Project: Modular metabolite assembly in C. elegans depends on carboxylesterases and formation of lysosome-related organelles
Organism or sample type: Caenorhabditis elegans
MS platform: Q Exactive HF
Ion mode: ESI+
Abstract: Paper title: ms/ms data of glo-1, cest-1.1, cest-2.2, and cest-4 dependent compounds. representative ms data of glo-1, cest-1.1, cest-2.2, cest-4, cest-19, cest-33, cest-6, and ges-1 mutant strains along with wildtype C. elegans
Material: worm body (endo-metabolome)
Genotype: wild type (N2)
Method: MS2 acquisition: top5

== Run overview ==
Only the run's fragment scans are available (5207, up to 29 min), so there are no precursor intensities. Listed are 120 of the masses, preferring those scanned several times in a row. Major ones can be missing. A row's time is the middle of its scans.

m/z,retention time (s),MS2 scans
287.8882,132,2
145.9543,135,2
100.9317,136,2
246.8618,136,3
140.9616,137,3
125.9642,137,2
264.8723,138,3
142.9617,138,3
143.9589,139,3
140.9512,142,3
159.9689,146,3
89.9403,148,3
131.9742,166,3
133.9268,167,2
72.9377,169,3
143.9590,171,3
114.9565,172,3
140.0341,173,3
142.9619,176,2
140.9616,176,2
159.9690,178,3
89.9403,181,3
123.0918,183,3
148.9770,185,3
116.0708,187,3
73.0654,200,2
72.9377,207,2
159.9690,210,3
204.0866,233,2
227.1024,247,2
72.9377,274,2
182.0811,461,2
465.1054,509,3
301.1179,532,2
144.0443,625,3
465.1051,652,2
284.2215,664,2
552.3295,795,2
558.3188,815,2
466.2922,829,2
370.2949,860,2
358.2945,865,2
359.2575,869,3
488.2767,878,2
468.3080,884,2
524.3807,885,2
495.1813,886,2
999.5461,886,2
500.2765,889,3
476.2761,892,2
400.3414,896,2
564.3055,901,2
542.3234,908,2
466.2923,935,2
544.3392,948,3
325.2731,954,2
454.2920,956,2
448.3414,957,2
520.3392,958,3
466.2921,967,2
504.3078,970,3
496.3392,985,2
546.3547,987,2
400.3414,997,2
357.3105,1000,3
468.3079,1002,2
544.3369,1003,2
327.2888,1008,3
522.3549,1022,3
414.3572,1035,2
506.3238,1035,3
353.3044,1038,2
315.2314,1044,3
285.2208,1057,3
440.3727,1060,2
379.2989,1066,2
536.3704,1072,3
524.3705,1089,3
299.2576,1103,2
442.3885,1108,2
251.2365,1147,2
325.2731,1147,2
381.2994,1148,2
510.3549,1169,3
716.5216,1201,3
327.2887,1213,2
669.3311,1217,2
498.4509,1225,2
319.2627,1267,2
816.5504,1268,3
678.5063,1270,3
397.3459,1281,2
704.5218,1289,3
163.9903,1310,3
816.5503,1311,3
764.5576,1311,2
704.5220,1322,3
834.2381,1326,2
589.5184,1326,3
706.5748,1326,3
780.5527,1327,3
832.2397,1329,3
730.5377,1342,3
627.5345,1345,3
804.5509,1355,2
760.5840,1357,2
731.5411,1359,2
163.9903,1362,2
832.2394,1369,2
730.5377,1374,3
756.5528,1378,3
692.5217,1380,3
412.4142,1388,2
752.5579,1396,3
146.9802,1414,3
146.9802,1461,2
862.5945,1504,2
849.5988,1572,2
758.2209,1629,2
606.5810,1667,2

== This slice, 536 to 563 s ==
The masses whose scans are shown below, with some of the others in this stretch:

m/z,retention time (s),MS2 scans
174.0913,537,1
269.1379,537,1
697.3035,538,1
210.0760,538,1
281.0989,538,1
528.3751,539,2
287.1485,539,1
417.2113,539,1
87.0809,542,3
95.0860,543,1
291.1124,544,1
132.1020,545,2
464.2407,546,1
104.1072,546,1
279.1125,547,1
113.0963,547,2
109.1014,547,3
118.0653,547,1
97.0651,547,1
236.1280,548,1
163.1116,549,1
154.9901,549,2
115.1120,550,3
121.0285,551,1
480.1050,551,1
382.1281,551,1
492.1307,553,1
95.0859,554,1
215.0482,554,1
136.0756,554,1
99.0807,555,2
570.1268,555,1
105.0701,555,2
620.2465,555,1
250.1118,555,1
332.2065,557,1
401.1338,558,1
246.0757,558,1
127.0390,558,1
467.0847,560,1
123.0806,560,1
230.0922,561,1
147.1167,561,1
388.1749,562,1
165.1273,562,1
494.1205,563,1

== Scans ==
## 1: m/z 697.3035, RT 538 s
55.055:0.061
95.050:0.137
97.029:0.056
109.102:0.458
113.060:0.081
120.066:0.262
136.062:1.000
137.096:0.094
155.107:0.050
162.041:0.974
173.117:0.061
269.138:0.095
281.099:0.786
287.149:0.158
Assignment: Fragments with one fitting formula: 137.096 C9H13O+, 136.062 C5H6N5+, 120.066 C4H10NO3+, 113.060 C6H9O2+, 109.102 C8H13+, 97.029 C5H5O2+, 95.050 C6H7O+, 55.055 C4H7+. Commonly read as 136.062 (protonated adenine), though other structures fit. No formula scored well. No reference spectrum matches.

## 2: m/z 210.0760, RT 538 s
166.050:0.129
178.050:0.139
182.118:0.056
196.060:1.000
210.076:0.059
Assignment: Likely formula C10H11NO4 ([M+H]+, ion C10H12NO4+). Confidence 0.70.
Peaks: 210.076 C10H12NO4+ precursor | 196.060 C9H10NO4+ loss of CH2 | 178.050 C9H8NO3+ loss of CH4O | 166.050 C8H8NO3+ loss of C2H4O
Possible structures for C10H11NO4 [M+H]+ (probability): COC(=O)c1ncc(O)c2c1OCCC2, p=18% | methyl 5-acetyl-6-methyl-2-oxo-1H-pyridine-3-carboxylate, COC(=O)c1cc(C(C)=O)c(C)[nH]c1=O, p=17% | COC(=O)c1coc2c1C(=O)NCCC2, p=7% | not listed, p=58%

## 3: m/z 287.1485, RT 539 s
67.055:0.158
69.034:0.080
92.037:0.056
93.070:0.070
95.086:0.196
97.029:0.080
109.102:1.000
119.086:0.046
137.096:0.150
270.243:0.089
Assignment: Composition C14H23O6+; not identified further. Confidence 0.99.
Peaks: 137.096 C9H13O+ | 119.086 C9H11+ | 109.102 C8H13+ | 97.029 C5H5O2+ | 95.086 C7H11+ | 93.070 C7H9+ | 69.034 C4H5O+ | 67.055 C5H7+

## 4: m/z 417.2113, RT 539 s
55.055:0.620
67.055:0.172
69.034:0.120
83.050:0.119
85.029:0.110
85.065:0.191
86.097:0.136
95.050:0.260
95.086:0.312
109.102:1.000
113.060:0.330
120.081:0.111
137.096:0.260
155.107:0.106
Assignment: Fragments with one fitting formula: 155.107 C9H15O2+, 137.096 C9H13O+, 120.081 C8H10N+, 113.060 C6H9O2+, 109.102 C8H13+, 95.086 C7H11+, 95.050 C6H7O+, 86.097 C5H12N+, 85.065 C5H9O+, 85.029 C4H5O2+, 83.050 C5H7O+, 69.034 C4H5O+, 67.055 C5H7+. No formula scored well. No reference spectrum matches.

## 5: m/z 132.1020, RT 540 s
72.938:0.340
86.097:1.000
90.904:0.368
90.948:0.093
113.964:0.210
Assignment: Likely formula C6H13NO2 ([M+H]+, ion C6H14NO2+). Confidence 0.95. Likely class: Carboxylic acids and derivatives.
Peaks: 86.097 C5H12N+ loss of CH2O2
Possible structures for C6H13NO2 [M+H]+ (probability): Leucine, CC(C)CC(N)C(=O)O, p=36% | Isoleucine, CCC(C)C(N)C(=O)O, p=10% | not listed, p=54%

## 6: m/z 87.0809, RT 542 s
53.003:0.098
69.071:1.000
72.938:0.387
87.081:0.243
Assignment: Composition C5H11O+; not identified further. Confidence 0.92.
Peaks: 87.081 C5H11O+ precursor | 69.071 C5H9+ loss of H2O
Possible structures for C5H10O [M+H]+ (probability): Cyclopentanol, OC1CCCC1, p=18% | 2-methyl-3-buten-2-ol, C=CC(C)(C)O, p=5% | 2-Methyltetrahydrofuran, CC1CCCO1, p=5% | 3-Methyl-3-buten-2-ol, (R)-, C=C(C)C(C)O, p=3% | not listed, p=69%

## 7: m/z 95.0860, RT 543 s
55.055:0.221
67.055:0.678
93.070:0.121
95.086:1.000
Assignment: Mass differences fit C2H4 to 67.055. Fragments with one fitting formula: 93.070 C7H9+, 67.055 C5H7+. No formula scored well. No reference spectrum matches.

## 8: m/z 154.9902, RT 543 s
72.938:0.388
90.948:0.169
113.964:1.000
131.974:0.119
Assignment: Likely inorganic or metal-containing ion. Confidence 0.80.

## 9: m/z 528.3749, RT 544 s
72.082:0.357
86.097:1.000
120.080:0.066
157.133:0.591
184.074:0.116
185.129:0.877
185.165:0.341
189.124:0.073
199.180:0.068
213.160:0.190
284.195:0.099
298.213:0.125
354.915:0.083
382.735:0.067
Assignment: Likely formula C26H49N5O6 ([M+H]+, ion C26H50N5O6+). Confidence 0.96. Likely class: Carboxylic acids and derivatives.
Peaks: 298.213 C15H28N3O3+ | 213.160 C11H21N2O2+ | 189.124 C8H17N2O3+ | 185.165 C10H21N2O+ | 185.129 C9H17N2O2+ | 157.133 C8H17N2O+ | 86.097 C5H12N+ | 72.082 C4H10N+

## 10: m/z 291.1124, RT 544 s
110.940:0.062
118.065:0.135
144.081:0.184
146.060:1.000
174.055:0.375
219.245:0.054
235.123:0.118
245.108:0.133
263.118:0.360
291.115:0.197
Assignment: Composition C18H15N2O2+; not identified further. Confidence 0.98. Likely class: Indoles and derivatives.
Peaks: 291.115 C18H15N2O2+ precursor | 263.118 C17H15N2O+ loss of CO | 245.108 C17H13N2+ loss of CH2O2 | 174.055 C10H8NO2+ | 146.060 C9H8NO+ | 144.081 C10H10N+ | 118.065 C8H8N+

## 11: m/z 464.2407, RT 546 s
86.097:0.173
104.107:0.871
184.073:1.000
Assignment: Formula candidates: C21H39NO8P+, score 0.86; C26H35NNaO5+, score 0.08. If right, neutral C21H38NO8P, [M+H]+. Under C21H39NO8P+: assigned ions: 184.073 C5H15NO4P+, 104.107 C5H14NO+, 86.097 C5H12N+. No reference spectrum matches.

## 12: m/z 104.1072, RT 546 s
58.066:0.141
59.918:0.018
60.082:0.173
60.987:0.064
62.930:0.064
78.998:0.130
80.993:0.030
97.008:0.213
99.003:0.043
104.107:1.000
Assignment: Composition C5H14NO+; not identified further.

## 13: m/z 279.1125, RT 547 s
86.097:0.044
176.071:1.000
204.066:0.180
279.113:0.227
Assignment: Likely formula C17H14N2O2 ([M+H]+, ion C17H15N2O2+). Confidence 1.00.
Peaks: 279.113 C17H15N2O2+ precursor | 176.071 C10H10NO2+

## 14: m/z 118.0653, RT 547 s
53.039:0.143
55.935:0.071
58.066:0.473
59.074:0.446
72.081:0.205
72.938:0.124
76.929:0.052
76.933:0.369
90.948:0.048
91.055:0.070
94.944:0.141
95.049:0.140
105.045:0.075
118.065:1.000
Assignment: Composition C8H8N+; not identified further.

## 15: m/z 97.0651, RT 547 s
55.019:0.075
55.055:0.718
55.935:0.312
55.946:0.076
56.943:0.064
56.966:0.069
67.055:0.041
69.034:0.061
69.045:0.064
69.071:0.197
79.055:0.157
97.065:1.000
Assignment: Best ion formula, uncertain: C6H9O+. Confidence 0.81.
Peaks: 97.065 C6H9O+ precursor | 79.055 C6H7+ loss of H2O | 69.071 C5H9+ loss of CO | 69.034 C4H5O+ loss of C2H4 | 67.055 C5H7+ loss of CH2O | 55.055 C4H7+ loss of C2H2O | 55.019 C3H3O+ loss of C3H6

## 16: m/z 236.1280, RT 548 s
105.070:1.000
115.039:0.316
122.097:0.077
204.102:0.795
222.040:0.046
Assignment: Likely formula C13H17NO3 ([M+H]+, ion C13H18NO3+). Confidence 1.00. Likely class: Fatty Acyls.
Peaks: 204.102 C12H14NO2+ loss of CH4O | 122.097 C8H12N+ | 115.039 C5H7O3+ | 105.070 C8H9+
Possible structures for C13H17NO3 [M+H]+ (probability): methyl 4-oxo-4-(2-phenylethylamino)butanoate, COC(=O)CCC(=O)NCCc1ccccc1 (in silico), p=14% | 5-oxo-5-(2-phenylethylamino)pentanoic acid, O=C(O)CCCC(=O)NCCc1ccccc1, p=5% | not listed, p=81%

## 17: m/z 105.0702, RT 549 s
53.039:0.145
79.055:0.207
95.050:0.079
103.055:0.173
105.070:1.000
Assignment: Composition C8H9+; not identified further. Confidence 1.00.
Peaks: 105.070 C8H9+ precursor | 79.055 C6H7+ loss of C2H2 | 53.039 C4H5+ loss of C4H4

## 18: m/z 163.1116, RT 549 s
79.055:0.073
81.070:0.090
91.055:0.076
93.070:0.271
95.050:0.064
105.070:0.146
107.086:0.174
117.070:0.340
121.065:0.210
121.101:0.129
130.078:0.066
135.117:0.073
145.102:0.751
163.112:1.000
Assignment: Composition C11H15O+; not identified further. Confidence 1.00.
Peaks: 163.112 C11H15O+ precursor | 145.102 C11H13+ loss of H2O | 135.117 C10H15+ loss of CO | 121.101 C9H13+ loss of C2H2O | 121.065 C8H9O+ loss of C3H6 | 117.070 C9H9+ loss of C2H6O | 107.086 C8H11+ loss of C3H4O | 105.070 C8H9+ loss of C3H6O | 95.050 C6H7O+ loss of C5H8 | 93.070 C7H9+ loss of C4H6O | 91.055 C7H7+ loss of C4H8O | 81.070 C6H9+ loss of C5H6O | 79.055 C6H7+ loss of C5H8O

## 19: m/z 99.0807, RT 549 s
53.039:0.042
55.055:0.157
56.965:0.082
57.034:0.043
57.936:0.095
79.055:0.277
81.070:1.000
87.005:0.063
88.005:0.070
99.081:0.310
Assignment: Likely formula C6H10O ([M+H]+, ion C6H11O+). Confidence 0.79.
Peaks: 99.081 C6H11O+ precursor | 81.070 C6H9+ loss of H2O | 57.034 C3H5O+ loss of C3H6 | 55.055 C4H7+ loss of C2H4O | 53.039 C4H5+ loss of C2H6O
Possible structures for C6H10O [M+H]+ (probability): Cyclohexanone, O=C1CCCCC1, p=10% | not listed, p=90%

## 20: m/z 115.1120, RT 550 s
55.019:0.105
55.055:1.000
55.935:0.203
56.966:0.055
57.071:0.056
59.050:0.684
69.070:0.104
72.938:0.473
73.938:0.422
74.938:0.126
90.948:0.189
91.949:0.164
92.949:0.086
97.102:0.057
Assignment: Likely formula C7H14O ([M+H]+, ion C7H15O+). Confidence 0.85.
Peaks: 97.102 C7H13+ loss of H2O | 69.070 C5H9+ loss of C2H6O | 59.050 C3H7O+ loss of C4H8 | 57.071 C4H9+ loss of C3H6O | 55.055 C4H7+ loss of C3H8O
Possible structures for C7H14O [M+H]+ (probability): 5-Methyl-2-hexanone, CC(=O)CCC(C)C, p=20% | Heptanal, CCCCCCC=O, p=9% | 4-methyl-2-hexanone, CCC(C)CC(C)=O, p=6% | 3-Heptanone, CCCCC(=O)CC, p=5% | 5-Methylhexan-3-one, CCC(=O)CC(C)C, p=3% | not listed, p=57%

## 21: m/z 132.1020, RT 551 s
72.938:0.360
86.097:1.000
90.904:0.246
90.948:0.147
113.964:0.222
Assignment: [M+H]+ of C6H13NO2; a weak lead is Leucine, CC(C)CC(N)C(=O)O or something close to it. Confidence 0.65. Likely class: Carboxylic acids and derivatives.
Peaks: 86.097 C5H12N+ loss of CH2O2

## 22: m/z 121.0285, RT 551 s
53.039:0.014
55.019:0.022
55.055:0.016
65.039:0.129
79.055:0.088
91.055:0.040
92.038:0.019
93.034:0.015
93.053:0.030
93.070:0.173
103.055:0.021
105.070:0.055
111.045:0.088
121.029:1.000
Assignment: Composition C7H5O2+; not identified further.

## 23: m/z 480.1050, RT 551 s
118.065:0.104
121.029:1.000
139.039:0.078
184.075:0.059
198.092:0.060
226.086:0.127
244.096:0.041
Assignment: Best ion formula, uncertain: C21H23NO10P+. Confidence 0.58.
Peaks: 198.092 C13H12NO+ | 184.075 C5H15NO4P+ | 139.039 C7H7O3+ | 121.029 C7H5O2+ | 118.065 C8H8N+

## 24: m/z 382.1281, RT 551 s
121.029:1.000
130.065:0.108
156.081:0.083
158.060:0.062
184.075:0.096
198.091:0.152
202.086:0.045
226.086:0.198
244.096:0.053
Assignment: Best ion formula, uncertain: C21H20NO6+. Confidence 0.80.
Peaks: 226.086 C14H12NO2+ | 202.086 C12H12NO2+ | 198.091 C13H12NO+ | 184.075 C12H10NO+ | 158.060 C10H8NO+ | 156.081 C11H10N+ | 130.065 C9H8N+ | 121.029 C7H5O2+

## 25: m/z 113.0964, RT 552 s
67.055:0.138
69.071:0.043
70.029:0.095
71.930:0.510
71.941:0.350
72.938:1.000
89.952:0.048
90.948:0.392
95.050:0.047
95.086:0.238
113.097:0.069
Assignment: Best ion formula, uncertain: C7H13O+. Some main peaks are unassigned, so the spectrum may be mixed.

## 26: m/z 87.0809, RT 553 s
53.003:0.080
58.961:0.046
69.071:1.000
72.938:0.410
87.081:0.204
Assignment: Mass differences fit H2O to 69.071. Fragments with one fitting formula: 69.071 C5H9+. No formula scored well. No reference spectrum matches.

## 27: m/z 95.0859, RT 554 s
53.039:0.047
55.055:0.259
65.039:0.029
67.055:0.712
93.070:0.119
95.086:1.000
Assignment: Composition C7H11+; not identified further. Possibly formed in the source. Confidence 1.00.
Peaks: 95.086 C7H11+ precursor | 67.055 C5H7+ loss of C2H4 | 65.039 C5H5+ loss of C2H6 | 55.055 C4H7+ loss of C3H4 | 53.039 C4H5+ loss of C3H6

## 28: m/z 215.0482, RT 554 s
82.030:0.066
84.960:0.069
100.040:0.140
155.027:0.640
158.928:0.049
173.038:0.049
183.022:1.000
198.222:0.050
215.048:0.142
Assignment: Likely formula C8H10N2O3S ([M+H]+, ion C8H11N2O3S+). Confidence 1.00.
Peaks: 215.048 C8H11N2O3S+ precursor | 183.022 C7H7N2O2S+ loss of CH4O | 173.038 C6H9N2O2S+ loss of C2H2O | 155.027 C6H7N2OS+ loss of C2H4O2 | 100.040 C4H6NO2+ | 82.030 C4H4NO+
Possible structures for C8H10N2O3S [M+H]+ (probability): methyl 2-(2-methylsulfanyl-6-oxo-1H-pyrimidin-5-yl)acetate, COC(=O)Cc1cnc(SC)[nH]c1=O, p=10% | methyl 2-(4-methoxypyrimidin-2-yl)sulfanylacetate, COC(=O)CSc1nccc(OC)n1, p=3% | not listed, p=87%

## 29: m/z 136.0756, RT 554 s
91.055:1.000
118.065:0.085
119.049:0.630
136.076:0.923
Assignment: Composition C8H10NO+; not identified further. Confidence 1.00.
Peaks: 136.076 C8H10NO+ precursor | 119.049 C8H7O+ loss of NH3 | 118.065 C8H8N+ loss of H2O | 91.055 C7H7+ loss of CH3NO

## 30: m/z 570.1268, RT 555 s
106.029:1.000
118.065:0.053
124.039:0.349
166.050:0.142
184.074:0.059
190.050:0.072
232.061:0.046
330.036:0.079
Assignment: Fragments with one fitting formula: 124.039 C6H6NO2+, 118.065 C8H8N+. No formula scored well. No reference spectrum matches.

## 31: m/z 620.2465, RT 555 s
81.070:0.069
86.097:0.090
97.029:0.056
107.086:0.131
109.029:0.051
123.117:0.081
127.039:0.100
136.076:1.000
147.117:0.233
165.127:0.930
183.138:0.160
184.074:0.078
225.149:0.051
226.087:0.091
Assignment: Fragments with one fitting formula: 136.076 C8H10NO+, 127.039 C6H7O3+, 123.117 C9H15+, 109.029 C6H5O2+, 107.086 C8H11+, 97.029 C5H5O2+, 86.097 C5H12N+, 81.070 C6H9+. Commonly read as 136.076 (tyrosine immonium), though other structures fit. Formula candidates: C32H39NNaO10+, score 0.16. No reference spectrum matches.

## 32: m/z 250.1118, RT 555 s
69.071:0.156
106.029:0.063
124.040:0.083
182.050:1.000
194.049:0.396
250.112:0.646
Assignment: Likely formula C11H15N5S ([M+H]+, ion C11H16N5S+). Confidence 0.97.
Peaks: 250.112 C11H16N5S+ precursor | 194.049 C7H8N5S+ loss of C4H8 | 182.050 C6H8N5S+ loss of C5H8 | 69.071 C5H9+
Possible structures for C11H15N5S [M+H]+ (probability): N-(3-methylbut-2-enyl)-2-methylsulfanyl-7H-purin-6-amine, CSc1nc(NCC=C(C)C)c2[nH]cnc2n1, p=36% | not listed, p=64%

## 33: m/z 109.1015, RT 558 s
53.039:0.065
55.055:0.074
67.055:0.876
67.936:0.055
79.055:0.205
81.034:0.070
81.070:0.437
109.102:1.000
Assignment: Composition C8H13+; not identified further. Possibly formed in the source. Confidence 1.00.
Peaks: 109.102 C8H13+ precursor | 81.070 C6H9+ loss of C2H4 | 79.055 C6H7+ loss of C2H6 | 67.055 C5H7+ loss of C3H6 | 55.055 C4H7+ loss of C4H6 | 53.039 C4H5+ loss of C4H8

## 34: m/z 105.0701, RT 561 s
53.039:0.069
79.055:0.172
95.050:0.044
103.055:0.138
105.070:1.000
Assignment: Composition C8H9+; not identified further. Confidence 1.00.
Peaks: 105.070 C8H9+ precursor | 79.055 C6H7+ loss of C2H2 | 53.039 C4H5+ loss of C4H4

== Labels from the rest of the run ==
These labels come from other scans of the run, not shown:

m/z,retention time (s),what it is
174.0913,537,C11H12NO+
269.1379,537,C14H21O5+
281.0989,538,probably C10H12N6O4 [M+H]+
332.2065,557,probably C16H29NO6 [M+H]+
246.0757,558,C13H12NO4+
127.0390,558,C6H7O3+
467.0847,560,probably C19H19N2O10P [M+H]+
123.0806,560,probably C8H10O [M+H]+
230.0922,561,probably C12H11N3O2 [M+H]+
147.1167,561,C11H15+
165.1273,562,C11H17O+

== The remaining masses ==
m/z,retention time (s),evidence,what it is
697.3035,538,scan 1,unknown
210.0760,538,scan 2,probably C10H11NO4 [M+H]+
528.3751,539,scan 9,probably C26H49N5O6 [M+H]+
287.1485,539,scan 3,C14H23O6+
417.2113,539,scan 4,unknown
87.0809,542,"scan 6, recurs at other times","C5H11O+ (perhaps background, or a peak's tail)"
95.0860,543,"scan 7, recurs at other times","unknown (perhaps background, or a peak's tail)"
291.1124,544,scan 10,C18H15N2O2+
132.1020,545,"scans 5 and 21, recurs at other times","tentatively Leucine or an isomer, C6H13NO2 [M+H]+ (perhaps background, or a peak's tail)"
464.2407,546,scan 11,unknown
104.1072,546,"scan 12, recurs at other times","probably C5H14NO+ (perhaps background, or a peak's tail)"
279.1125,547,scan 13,probably C17H14N2O2 [M+H]+
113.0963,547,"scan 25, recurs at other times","tentatively C7H13O+ (the spectrum may be mixed) (perhaps background, or a peak's tail)"
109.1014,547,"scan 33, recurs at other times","C8H13+ (perhaps background, or a peak's tail)"
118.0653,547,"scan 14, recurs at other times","probably C8H8N+ (perhaps background, or a peak's tail)"
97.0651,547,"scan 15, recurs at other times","tentatively C6H9O+ (perhaps background, or a peak's tail)"
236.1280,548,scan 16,probably C13H17NO3 [M+H]+
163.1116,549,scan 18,C11H15O+
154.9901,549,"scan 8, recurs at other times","probably an inorganic or metal-containing ion (perhaps background, or a peak's tail)"
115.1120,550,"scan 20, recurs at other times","probably C7H14O [M+H]+ (perhaps background, or a peak's tail)"
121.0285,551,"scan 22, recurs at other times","probably C7H5O2+ (perhaps background, or a peak's tail)"
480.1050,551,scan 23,tentatively C21H23NO10P+
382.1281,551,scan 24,tentatively C21H20NO6+
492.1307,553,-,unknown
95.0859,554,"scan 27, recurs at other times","C7H11+ (perhaps background, or a peak's tail)"
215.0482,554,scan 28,probably C8H10N2O3S [M+H]+
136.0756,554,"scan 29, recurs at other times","C8H10NO+ (perhaps background, or a peak's tail)"
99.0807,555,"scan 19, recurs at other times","probably C6H10O [M+H]+ (perhaps background, or a peak's tail)"
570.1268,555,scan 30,unknown
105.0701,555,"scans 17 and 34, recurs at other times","C8H9+ (perhaps background, or a peak's tail)"
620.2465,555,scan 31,unknown
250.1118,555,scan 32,probably C11H15N5S [M+H]+
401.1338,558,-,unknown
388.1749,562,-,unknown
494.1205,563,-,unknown